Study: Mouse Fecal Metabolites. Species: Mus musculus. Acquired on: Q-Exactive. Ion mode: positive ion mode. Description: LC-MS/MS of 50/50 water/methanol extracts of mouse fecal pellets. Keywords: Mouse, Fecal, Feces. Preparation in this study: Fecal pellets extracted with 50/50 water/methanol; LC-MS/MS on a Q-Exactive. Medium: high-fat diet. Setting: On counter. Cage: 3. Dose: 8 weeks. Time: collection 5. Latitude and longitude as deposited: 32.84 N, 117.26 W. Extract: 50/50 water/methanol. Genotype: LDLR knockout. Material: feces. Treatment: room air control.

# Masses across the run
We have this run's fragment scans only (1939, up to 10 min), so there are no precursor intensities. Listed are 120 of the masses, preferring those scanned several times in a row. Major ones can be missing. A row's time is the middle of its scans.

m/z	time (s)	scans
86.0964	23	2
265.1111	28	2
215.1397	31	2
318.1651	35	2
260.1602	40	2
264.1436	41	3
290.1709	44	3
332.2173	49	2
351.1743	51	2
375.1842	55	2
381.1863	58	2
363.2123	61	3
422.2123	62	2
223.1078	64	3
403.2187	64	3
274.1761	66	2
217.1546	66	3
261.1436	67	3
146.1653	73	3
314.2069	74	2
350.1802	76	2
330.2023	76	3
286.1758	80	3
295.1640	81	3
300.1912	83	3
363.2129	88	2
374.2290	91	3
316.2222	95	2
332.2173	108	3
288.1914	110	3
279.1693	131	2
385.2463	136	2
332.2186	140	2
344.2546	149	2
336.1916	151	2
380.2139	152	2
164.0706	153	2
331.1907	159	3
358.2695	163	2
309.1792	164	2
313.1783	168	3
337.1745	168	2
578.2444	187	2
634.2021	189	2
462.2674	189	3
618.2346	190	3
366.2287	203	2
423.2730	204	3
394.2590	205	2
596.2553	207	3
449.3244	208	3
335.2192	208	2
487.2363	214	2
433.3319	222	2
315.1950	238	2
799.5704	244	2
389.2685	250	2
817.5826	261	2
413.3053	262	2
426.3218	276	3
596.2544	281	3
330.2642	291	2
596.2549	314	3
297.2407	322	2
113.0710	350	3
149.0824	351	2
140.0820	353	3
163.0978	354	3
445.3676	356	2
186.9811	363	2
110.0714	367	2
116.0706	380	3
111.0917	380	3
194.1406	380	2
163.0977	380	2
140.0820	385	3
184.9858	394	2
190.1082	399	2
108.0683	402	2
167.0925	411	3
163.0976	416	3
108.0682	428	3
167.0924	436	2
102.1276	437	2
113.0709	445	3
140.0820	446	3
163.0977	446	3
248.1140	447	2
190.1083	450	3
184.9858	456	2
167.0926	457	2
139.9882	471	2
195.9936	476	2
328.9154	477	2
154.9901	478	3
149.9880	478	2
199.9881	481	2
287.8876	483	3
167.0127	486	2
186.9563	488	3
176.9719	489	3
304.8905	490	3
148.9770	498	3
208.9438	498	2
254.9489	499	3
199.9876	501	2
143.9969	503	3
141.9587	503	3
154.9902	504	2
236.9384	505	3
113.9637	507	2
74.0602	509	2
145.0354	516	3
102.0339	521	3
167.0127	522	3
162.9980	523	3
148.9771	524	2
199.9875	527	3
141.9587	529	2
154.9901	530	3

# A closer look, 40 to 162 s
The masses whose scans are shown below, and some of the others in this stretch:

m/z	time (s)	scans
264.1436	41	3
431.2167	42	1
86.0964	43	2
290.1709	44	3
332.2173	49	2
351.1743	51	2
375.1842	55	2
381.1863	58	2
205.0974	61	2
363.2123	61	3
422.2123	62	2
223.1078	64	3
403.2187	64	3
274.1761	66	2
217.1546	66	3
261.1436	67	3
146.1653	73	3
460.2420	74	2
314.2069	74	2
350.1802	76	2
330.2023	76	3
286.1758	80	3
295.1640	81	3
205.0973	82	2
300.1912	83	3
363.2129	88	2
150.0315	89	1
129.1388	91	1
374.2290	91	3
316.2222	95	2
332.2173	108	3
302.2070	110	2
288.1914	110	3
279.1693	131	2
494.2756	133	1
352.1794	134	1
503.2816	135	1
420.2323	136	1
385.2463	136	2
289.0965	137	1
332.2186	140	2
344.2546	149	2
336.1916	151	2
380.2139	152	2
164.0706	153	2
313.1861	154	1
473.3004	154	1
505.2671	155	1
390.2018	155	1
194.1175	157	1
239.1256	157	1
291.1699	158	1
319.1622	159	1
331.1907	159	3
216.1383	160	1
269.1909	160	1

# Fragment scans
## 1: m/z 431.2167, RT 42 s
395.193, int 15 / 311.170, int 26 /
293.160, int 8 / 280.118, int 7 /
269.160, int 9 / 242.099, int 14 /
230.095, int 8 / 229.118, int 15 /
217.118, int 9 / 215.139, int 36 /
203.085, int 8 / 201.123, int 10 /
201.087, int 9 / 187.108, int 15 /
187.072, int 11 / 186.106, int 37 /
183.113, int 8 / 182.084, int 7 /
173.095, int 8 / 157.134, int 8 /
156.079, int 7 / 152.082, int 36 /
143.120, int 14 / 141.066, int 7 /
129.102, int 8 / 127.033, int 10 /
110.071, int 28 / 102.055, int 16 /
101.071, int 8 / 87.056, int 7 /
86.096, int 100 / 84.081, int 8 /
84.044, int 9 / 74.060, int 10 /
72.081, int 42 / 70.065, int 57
By mass alone: 141.066 C6H9N2O2+, 102.055 C4H8NO2+, 101.071 C4H9N2O+, 87.056 C3H7N2O+, 86.096 C5H12N+, 84.081 C5H10N+, 84.044 C4H6NO+, 74.060 C3H8NO+, 72.081 C4H10N+, 70.065 C4H8N+. Commonly read as 86.096 (leucine or isoleucine immonium), 70.065 (proline immonium), though other structures fit.

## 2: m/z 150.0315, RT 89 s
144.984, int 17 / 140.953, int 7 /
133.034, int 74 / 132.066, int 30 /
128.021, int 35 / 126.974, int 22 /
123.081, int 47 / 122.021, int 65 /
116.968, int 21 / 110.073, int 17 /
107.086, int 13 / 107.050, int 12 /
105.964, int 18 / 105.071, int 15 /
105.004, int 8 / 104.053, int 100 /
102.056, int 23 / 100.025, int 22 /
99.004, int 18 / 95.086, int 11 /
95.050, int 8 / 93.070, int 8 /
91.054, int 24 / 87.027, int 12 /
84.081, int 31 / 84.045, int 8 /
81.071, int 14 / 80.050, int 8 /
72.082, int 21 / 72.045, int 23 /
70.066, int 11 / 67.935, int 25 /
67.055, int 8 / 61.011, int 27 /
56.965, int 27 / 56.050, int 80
Neutral losses: HPO3 to 70.066. By mass alone: 84.045 C4H6NO+, 72.045 C3H6NO+, 70.066 C4H8N+, 67.055 C5H7+, 56.050 C3H6N+.

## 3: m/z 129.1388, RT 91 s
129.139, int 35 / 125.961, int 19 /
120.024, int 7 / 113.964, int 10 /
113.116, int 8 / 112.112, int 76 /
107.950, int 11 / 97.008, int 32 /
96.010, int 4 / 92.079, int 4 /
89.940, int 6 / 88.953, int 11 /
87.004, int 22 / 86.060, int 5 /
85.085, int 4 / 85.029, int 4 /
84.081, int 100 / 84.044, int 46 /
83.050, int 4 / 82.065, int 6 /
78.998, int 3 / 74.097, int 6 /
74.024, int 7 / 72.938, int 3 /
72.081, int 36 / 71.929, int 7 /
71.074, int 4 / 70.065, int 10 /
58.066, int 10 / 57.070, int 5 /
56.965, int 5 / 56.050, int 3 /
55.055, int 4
Ion C7H17N2+, likely [M+H]+ of C7H16N2; structure open. Estimated probability 0.83.
Peak assignments: 129.139 C7H17N2+ precursor; 112.112 C7H14N+; 84.081 C5H10N+; 74.097 C4H12N+; 72.081 C4H10N+; 70.065 C4H8N+; 58.066 C3H8N+; 57.070 C4H9+; 55.055 C4H7+

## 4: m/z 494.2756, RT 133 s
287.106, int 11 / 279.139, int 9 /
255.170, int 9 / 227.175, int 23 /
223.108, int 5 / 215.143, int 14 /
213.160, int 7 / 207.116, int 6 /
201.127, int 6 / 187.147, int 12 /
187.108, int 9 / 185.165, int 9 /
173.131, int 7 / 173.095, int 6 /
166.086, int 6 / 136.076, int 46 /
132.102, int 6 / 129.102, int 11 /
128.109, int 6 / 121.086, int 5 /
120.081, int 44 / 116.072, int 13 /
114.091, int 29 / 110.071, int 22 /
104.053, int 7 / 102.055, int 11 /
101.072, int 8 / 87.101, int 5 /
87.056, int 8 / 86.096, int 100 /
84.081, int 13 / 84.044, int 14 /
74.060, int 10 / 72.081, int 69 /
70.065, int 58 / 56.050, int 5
By mass alone: 132.102 C6H14NO2+, 120.081 C8H10N+, 102.055 C4H8NO2+, 101.072 C4H9N2O+, 87.056 C3H7N2O+, 86.096 C5H12N+, 84.081 C5H10N+, 84.044 C4H6NO+, 74.060 C3H8NO+, 72.081 C4H10N+, 70.065 C4H8N+, 56.050 C3H6N+. Commonly read as 120.081 (phenylalanine immonium), 86.096 (leucine or isoleucine immonium), 70.065 (proline immonium), though other structures fit.

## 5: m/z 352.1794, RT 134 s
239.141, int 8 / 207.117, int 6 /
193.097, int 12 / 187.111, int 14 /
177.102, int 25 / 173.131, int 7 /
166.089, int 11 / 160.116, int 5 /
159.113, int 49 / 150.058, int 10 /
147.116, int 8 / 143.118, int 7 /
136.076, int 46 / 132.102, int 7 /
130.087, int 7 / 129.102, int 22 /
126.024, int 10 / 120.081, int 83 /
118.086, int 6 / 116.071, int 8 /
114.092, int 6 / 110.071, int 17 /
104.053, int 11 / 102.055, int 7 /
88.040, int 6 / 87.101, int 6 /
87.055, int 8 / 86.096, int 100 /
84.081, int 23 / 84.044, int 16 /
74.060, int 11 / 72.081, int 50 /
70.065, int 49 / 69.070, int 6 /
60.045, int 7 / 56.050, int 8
By mass alone: 136.076 C8H10NO+, 130.087 C6H12NO2+, 120.081 C8H10N+, 118.086 C5H12NO2+, 116.071 C5H10NO2+, 102.055 C4H8NO2+, 88.040 C3H6NO2+, 87.055 C3H7N2O+, 86.096 C5H12N+, 84.081 C5H10N+, 84.044 C4H6NO+, 74.060 C3H8NO+, 72.081 C4H10N+, 70.065 C4H8N+, 69.070 C5H9+, 60.045 C2H6NO+, 56.050 C3H6N+. Commonly read as 136.076 (tyrosine immonium), 120.081 (phenylalanine immonium), 86.096 (leucine or isoleucine immonium), though other structures fit.

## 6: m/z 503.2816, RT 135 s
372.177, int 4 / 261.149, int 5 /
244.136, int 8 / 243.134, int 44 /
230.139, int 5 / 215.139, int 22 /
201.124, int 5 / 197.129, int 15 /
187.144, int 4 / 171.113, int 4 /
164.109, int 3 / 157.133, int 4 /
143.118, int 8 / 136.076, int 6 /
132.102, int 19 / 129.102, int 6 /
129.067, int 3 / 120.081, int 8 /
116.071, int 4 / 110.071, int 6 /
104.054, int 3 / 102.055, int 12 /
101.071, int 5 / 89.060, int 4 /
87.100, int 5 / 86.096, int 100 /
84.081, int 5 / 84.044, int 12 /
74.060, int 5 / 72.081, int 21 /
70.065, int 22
By mass alone: 136.076 C8H10NO+, 120.081 C8H10N+, 102.055 C4H8NO2+, 101.071 C4H9N2O+, 86.096 C5H12N+, 84.081 C5H10N+, 84.044 C4H6NO+, 72.081 C4H10N+, 70.065 C4H8N+. Commonly read as 86.096 (leucine or isoleucine immonium), 70.065 (proline immonium), though other structures fit.

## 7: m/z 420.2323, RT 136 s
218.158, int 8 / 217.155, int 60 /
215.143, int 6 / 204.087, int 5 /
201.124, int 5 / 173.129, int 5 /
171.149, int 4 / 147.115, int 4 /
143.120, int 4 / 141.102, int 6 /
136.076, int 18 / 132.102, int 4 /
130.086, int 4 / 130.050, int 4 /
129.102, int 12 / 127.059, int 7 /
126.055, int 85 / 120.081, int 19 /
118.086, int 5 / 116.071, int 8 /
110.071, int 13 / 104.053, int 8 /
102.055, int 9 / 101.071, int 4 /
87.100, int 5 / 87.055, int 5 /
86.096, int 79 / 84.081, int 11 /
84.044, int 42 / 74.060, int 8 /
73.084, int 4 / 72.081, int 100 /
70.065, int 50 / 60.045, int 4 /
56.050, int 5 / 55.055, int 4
Tentative composition C18H34N3O8+. Estimated probability 0.52.
Peak assignments: 217.155 C10H21N2O3+; 215.143 C15H19O+; 204.087 C8H14NO5+; 201.124 C9H17N2O3+; 173.129 C8H17N2O2+; 141.102 C7H13N2O+; 136.076 C8H10NO+; 132.102 C6H14NO2+; 130.050 C5H8NO3+; 129.102 C6H13N2O+; 126.055 C6H8NO2+; 120.081 C8H10N+; 118.086 C5H12NO2+; 116.071 C5H10NO2+; 110.071 C5H8N3+; 102.055 C4H8NO2+; 87.055 C3H7N2O+; 86.096 C5H12N+; 84.081 C5H10N+; 84.044 C4H6NO+; 74.060 C3H8NO+; 72.081 C4H10N+; 70.065 C4H8N+; 56.050 C3H6N+

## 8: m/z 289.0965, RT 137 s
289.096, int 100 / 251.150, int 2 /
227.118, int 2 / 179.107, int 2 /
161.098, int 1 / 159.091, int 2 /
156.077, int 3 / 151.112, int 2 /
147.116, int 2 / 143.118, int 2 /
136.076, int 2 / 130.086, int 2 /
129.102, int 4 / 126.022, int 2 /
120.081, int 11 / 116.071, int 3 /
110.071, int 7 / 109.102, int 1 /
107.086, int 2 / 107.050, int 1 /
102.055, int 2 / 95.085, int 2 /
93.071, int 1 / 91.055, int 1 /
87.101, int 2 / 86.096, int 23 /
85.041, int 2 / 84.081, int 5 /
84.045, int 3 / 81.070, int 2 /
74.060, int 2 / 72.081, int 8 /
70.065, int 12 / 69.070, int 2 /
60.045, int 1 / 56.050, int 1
Ranked ion formulas (unconfirmed): C18H13N2O2+, score 0.42; C10H17N4O4S+, score 0.21. By mass alone: 147.116 C11H15+, 130.086 C6H12NO2+, 120.081 C8H10N+, 116.071 C5H10NO2+, 107.086 C8H11+, 102.055 C4H8NO2+, 95.085 C7H11+, 93.071 C7H9+, 91.055 C7H7+, 86.096 C5H12N+, 85.041 C3H5N2O+, 84.081 C5H10N+, 84.045 C4H6NO+, 81.070 C6H9+, 74.060 C3H8NO+, 72.081 C4H10N+, 70.065 C4H8N+, 69.070 C5H9+, 60.045 C2H6NO+, 56.050 C3H6N+. Commonly read as 120.081 (phenylalanine immonium), 86.096 (leucine or isoleucine immonium), 84.081 (lysine or pipecolate immonium), though other structures fit.

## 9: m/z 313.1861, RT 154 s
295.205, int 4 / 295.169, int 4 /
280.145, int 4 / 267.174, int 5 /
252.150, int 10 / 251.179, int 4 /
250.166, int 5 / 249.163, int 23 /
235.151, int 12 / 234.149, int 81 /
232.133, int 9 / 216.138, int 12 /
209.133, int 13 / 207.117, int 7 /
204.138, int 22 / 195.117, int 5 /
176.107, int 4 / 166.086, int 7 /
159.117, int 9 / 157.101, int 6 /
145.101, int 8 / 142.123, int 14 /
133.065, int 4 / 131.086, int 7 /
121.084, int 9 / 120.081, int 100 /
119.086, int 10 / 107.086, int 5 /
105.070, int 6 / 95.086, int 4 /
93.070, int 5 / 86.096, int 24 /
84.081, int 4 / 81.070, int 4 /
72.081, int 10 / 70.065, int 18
Ranked ion formulas (unconfirmed): C14H25N4O4+, score 0.09. By mass alone: 120.081 C8H10N+, 105.070 C8H9+, 86.096 C5H12N+, 72.081 C4H10N+, 70.065 C4H8N+. Commonly read as 120.081 (phenylalanine immonium), 86.096 (leucine or isoleucine immonium), 70.065 (proline immonium), though other structures fit.

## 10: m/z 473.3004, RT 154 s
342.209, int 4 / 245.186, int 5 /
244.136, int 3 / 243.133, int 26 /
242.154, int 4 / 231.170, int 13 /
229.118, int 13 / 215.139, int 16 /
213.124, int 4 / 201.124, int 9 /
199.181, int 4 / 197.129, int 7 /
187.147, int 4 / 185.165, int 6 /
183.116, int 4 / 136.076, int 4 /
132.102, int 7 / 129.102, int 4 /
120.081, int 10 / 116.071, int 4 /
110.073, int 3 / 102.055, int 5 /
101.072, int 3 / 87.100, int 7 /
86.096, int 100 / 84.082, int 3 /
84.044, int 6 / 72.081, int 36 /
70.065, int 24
Ion C22H41N4O7+, likely [M+H]+ of C22H40N4O7; structure open. Estimated probability 0.73.
Peak assignments: 245.186 C12H25N2O3+; 243.133 C11H19N2O4+; 242.154 C16H20NO+; 231.170 C11H23N2O3+; 229.118 C10H17N2O4+; 215.139 C10H19N2O3+; 213.124 C10H17N2O3+; 201.124 C9H17N2O3+; 197.129 C10H17N2O2+; 185.165 C10H21N2O+; 132.102 C6H14NO2+; 120.081 C8H10N+; 116.071 C5H10NO2+; 102.055 C4H8NO2+; 86.096 C5H12N+; 84.044 C4H6NO+; 72.081 C4H10N+; 70.065 C4H8N+

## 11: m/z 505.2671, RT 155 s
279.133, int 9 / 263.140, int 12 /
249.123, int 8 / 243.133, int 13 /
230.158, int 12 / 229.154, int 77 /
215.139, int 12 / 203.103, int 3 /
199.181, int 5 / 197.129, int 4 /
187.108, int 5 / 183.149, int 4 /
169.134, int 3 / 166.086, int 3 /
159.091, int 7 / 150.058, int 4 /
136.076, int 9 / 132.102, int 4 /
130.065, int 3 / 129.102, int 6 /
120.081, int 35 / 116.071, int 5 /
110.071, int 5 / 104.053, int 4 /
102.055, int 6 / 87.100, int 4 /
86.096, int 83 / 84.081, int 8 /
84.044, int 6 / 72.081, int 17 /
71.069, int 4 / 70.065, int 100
Ion C25H37N4O7+, likely [M+H]+ of C25H36N4O7; structure open. Estimated probability 0.81.
Peak assignments: 279.133 C14H19N2O4+; 263.140 C14H19N2O3+; 249.123 C13H17N2O3+; 243.133 C11H19N2O4+; 229.154 C11H21N2O3+; 215.139 C10H19N2O3+; 199.181 C11H23N2O+; 187.108 C8H15N2O3+; 183.149 C10H19N2O+; 159.091 C10H11N2+; 136.076 C8H10NO+; 132.102 C6H14NO2+; 129.102 C6H13N2O+; 120.081 C8H10N+; 116.071 C5H10NO2+; 110.071 C5H8N3+; 102.055 C4H8NO2+; 86.096 C5H12N+; 84.081 C5H10N+; 84.044 C4H6NO+; 72.081 C4H10N+; 70.065 C4H8N+

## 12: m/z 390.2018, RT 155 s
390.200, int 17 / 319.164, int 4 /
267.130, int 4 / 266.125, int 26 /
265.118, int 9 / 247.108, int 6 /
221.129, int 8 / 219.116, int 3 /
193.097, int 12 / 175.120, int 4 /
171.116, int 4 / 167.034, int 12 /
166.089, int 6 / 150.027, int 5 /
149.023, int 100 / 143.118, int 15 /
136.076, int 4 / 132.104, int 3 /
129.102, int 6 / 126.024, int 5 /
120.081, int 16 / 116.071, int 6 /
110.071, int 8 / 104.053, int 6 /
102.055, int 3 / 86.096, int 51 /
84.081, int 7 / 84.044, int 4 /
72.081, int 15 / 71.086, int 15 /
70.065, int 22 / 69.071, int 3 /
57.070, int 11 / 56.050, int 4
Tentative composition C20H28N3O5+. This ion alone may not settle the call. Estimated probability 0.75.
Peak assignments: 390.200 C20H28N3O5+ precursor; 266.125 C13H18N2O4+•; 265.118 C13H17N2O4+; 247.108 C13H15N2O3+; 221.129 C12H17N2O2+; 193.097 C10H13N2O2+; 167.034 C8H7O4+; 149.023 C8H5O3+; 143.118 C7H15N2O+; 136.076 C8H10NO+; 129.102 C6H13N2O+; 120.081 C8H10N+; 116.071 C5H10NO2+; 110.071 C5H8N3+; 86.096 C5H12N+; 84.081 C5H10N+; 72.081 C4H10N+; 71.086 C5H11+; 70.065 C4H8N+; 57.070 C4H9+

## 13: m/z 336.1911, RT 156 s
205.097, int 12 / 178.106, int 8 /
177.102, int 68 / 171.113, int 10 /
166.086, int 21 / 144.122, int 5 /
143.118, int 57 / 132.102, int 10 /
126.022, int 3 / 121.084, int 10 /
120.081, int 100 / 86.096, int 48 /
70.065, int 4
Tentatively Gly-Leu-Phe, CC(C)CC(NC(=O)CN)C(=O)NC(Cc1ccccc1)C(=O)O or a related isomer (C17H25N3O4, [M+H]+). Estimated probability 0.52.
Possible structures for C17H25N3O4 [M+H]+ (probability): Gly-Leu-Phe, CC(C)CC(NC(=O)CN)C(=O)NC(Cc1ccccc1)C(=O)O (29%); Gly-Phe-Leu, CC(C)CC(NC(=O)C(Cc1ccccc1)NC(=O)CN)C(=O)O (5%); Gly-Phe-Ile, CCC(C)C(NC(=O)C(Cc1ccccc1)NC(=O)CN)C(=O)O (5%); Gly-Ile-Phe, CCC(C)C(NC(=O)CN)C(=O)NC(Cc1ccccc1)C(=O)O (5%); something else (56%)
Peak assignments: 205.097 C11H13N2O2+; 177.102 C10H13N2O+; 171.113 C8H15N2O2+; 166.086 C9H12NO2+; 143.118 C7H15N2O+; 132.102 C6H14NO2+; 120.081 C8H10N+; 86.096 C5H12N+; 70.065 C4H8N+

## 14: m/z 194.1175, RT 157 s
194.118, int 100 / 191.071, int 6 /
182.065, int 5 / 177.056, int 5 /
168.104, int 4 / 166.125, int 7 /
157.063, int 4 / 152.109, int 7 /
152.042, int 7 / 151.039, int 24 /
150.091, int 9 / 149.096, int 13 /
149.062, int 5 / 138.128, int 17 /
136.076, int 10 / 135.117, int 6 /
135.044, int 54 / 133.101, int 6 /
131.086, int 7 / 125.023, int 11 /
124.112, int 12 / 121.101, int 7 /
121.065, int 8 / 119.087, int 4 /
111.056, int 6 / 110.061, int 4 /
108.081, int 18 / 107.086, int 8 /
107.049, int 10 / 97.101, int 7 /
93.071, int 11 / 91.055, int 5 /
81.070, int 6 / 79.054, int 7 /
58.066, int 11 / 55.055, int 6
Ion C11H16NO2+, likely [M+H]+ of C11H15NO2; structure open. A better scan would help confirm this. Estimated probability 0.79.
Possible structures (probability): isoproterenol, CC(C)NCC(O)c1ccc(O)c(O)c1 as [M+H-H2O]+ (14%); 1,3-Benzodioxolylbutanamine, CCC(N)Cc1ccc2c(c1)OCO2 as [M+H]+ (3%); 4,4-bis(prop-2-enyl)piperidine-2,6-dione, C=CCC1(CC=C)CC(=O)NC(=O)C1 as [M+H]+ (3%); something else (80%)
Peak assignments: 194.118 C11H16NO2+ precursor; 150.091 C9H12NO+; 149.096 C10H13O+; 138.128 C9H16N+; 136.076 C8H10NO+; 135.117 C10H15+; 135.044 C8H7O2+; 133.101 C10H13+; 131.086 C10H11+; 124.112 C8H14N+; 121.101 C9H13+; 121.065 C8H9O+; 108.081 C7H10N+; 107.086 C8H11+; 107.049 C7H7O+; 97.101 C7H13+; 93.071 C7H9+; 91.055 C7H7+; 81.070 C6H9+; 79.054 C6H7+; 58.066 C3H8N+; 55.055 C4H7+

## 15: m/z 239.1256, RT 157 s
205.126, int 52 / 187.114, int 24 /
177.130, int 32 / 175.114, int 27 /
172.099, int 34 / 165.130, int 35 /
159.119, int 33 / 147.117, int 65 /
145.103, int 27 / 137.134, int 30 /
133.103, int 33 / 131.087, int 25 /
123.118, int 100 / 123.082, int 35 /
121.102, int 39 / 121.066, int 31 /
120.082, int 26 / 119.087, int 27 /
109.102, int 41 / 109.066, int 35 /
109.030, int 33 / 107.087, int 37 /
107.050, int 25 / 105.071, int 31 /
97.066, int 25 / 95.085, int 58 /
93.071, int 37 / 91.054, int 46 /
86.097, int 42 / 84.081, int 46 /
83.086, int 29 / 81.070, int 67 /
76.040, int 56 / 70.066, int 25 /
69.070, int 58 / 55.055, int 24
By mass alone: 109.102 C8H13+, 97.066 C6H9O+, 95.085 C7H11+, 86.097 C5H12N+, 84.081 C5H10N+, 83.086 C6H11+, 81.070 C6H9+, 76.040 C2H6NO2+, 70.066 C4H8N+, 69.070 C5H9+, 55.055 C4H7+. Commonly read as 86.097 (leucine or isoleucine immonium), 84.081 (lysine or pipecolate immonium), 70.066 (proline immonium), though other structures fit.

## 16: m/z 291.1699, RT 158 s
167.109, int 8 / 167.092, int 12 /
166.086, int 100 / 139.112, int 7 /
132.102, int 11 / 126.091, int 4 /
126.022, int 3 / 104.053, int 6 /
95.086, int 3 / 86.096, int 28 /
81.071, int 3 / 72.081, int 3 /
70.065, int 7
Ranked ion formulas (unconfirmed): C16H23N2O3+, score 0.32. By mass alone: 86.096 C5H12N+, 70.065 C4H8N+. Commonly read as 86.096 (leucine or isoleucine immonium), though other structures fit.

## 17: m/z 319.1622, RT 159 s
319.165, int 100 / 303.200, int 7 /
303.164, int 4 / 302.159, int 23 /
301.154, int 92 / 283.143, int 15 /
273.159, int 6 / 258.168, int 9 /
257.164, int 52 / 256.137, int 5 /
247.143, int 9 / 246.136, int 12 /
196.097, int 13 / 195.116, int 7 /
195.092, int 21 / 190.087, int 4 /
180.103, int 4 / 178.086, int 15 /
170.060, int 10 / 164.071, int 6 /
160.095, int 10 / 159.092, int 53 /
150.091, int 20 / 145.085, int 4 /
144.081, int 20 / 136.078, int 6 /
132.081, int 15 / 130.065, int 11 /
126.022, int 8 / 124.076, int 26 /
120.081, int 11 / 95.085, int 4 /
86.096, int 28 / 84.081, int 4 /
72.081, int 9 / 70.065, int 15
By mass alone: 132.081 C9H10N+, 120.081 C8H10N+, 86.096 C5H12N+, 72.081 C4H10N+, 70.065 C4H8N+. Commonly read as 86.096 (leucine or isoleucine immonium), 70.065 (proline immonium), though other structures fit.

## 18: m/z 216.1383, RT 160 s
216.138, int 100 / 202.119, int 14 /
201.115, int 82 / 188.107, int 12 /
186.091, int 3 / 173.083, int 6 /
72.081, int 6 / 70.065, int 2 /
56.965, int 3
Ion C14H18NO+, likely [M+H]+ of C14H17NO; structure open. Estimated probability 0.89.
Possible structures for C14H17NO [M+H]+ (probability): 6-methoxy-4a-methyl-1,2,3,4-tetrahydrocarbazole, COc1ccc2c(c1)C1(C)CCCCC1=N2 (6%); 7-methoxy-9-methyl-1,2,3,4-tetrahydrocarbazole, COc1ccc2c3c(n(C)c2c1)CCCC3 (5%); 8-methoxy-5-methyl-2,3,4,9-tetrahydro-1H-carbazole, COc1ccc(C)c2c3c([nH]c12)CCCC3 (5%); COc1cc2c3c(c1)c(C)c(C)n3CCC2 (4%); 8-methoxy-9-methyl-1,2,3,4-tetrahydrocarbazole, COc1cccc2c3c(n(C)c12)CCCC3 (4%); something else (76%)
Peak assignments: 216.138 C14H18NO+ precursor; 201.115 C13H15NO+•; 188.107 C12H14NO+; 72.081 C4H10N+

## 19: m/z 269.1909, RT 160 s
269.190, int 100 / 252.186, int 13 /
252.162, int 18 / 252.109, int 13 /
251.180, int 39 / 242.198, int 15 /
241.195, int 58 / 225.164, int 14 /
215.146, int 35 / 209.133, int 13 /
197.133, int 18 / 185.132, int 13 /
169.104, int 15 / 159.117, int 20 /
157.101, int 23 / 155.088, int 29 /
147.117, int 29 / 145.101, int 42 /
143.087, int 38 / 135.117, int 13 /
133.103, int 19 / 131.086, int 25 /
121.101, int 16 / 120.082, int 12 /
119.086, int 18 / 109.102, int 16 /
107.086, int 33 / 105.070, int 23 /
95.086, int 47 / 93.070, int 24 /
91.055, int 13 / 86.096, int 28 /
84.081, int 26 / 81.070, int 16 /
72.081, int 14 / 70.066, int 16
Neutral losses: H2O to 251.180. By mass alone: 159.117 C12H15+, 157.101 C12H13+, 147.117 C11H15+, 145.101 C11H13+, 135.117 C10H15+, 131.086 C10H11+, 121.101 C9H13+, 119.086 C9H11+, 109.102 C8H13+, 107.086 C8H11+, 105.070 C8H9+, 95.086 C7H11+, 93.070 C7H9+, 91.055 C7H7+, 81.070 C6H9+. Commonly read as 91.055 (benzyl or tropylium), though other structures fit.

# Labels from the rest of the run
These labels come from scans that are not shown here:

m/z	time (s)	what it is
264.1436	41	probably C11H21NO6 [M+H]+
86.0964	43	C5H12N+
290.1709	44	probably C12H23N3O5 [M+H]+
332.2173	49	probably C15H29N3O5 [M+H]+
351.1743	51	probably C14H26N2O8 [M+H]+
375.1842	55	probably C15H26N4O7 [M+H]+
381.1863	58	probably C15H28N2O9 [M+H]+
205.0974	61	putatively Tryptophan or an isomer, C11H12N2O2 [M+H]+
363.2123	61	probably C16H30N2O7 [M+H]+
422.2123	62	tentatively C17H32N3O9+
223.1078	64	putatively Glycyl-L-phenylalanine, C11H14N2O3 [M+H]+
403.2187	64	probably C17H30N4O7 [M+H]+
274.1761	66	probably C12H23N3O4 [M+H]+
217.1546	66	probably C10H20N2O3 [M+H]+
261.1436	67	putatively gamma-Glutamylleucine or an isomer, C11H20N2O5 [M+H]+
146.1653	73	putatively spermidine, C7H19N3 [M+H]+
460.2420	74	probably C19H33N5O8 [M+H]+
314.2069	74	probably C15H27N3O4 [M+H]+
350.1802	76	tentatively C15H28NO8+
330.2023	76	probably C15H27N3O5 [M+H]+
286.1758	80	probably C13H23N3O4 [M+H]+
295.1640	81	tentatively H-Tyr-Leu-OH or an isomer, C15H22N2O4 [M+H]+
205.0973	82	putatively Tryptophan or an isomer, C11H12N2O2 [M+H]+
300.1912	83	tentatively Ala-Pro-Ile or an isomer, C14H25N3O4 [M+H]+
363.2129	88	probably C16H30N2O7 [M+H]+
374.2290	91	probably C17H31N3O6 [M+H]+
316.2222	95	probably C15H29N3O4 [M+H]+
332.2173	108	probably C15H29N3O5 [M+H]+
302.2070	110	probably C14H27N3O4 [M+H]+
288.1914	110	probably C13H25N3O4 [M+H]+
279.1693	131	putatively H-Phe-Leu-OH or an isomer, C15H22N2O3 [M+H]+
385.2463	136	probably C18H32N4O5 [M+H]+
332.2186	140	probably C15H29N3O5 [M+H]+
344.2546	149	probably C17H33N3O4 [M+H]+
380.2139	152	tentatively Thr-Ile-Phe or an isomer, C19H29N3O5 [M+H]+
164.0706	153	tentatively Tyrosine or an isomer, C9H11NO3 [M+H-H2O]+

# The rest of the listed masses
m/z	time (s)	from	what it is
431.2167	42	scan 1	no label
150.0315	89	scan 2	no label
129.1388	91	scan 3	probably C7H16N2 [M+H]+
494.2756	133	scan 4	no label
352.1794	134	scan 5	no label
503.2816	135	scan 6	no label
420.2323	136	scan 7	tentatively C18H34N3O8+
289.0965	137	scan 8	no label
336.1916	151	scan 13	tentatively Gly-Leu-Phe or an isomer, C17H25N3O4 [M+H]+
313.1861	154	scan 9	no label
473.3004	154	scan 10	probably C22H40N4O7 [M+H]+
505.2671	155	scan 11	probably C25H36N4O7 [M+H]+
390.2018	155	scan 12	tentatively C20H28N3O5+
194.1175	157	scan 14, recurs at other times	probably C11H15NO2 [M+H]+ (perhaps background, or a peak's tail)
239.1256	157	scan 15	no label
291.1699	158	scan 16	no label
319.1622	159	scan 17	no label
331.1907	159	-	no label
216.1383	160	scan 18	probably C14H17NO [M+H]+
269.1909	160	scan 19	no label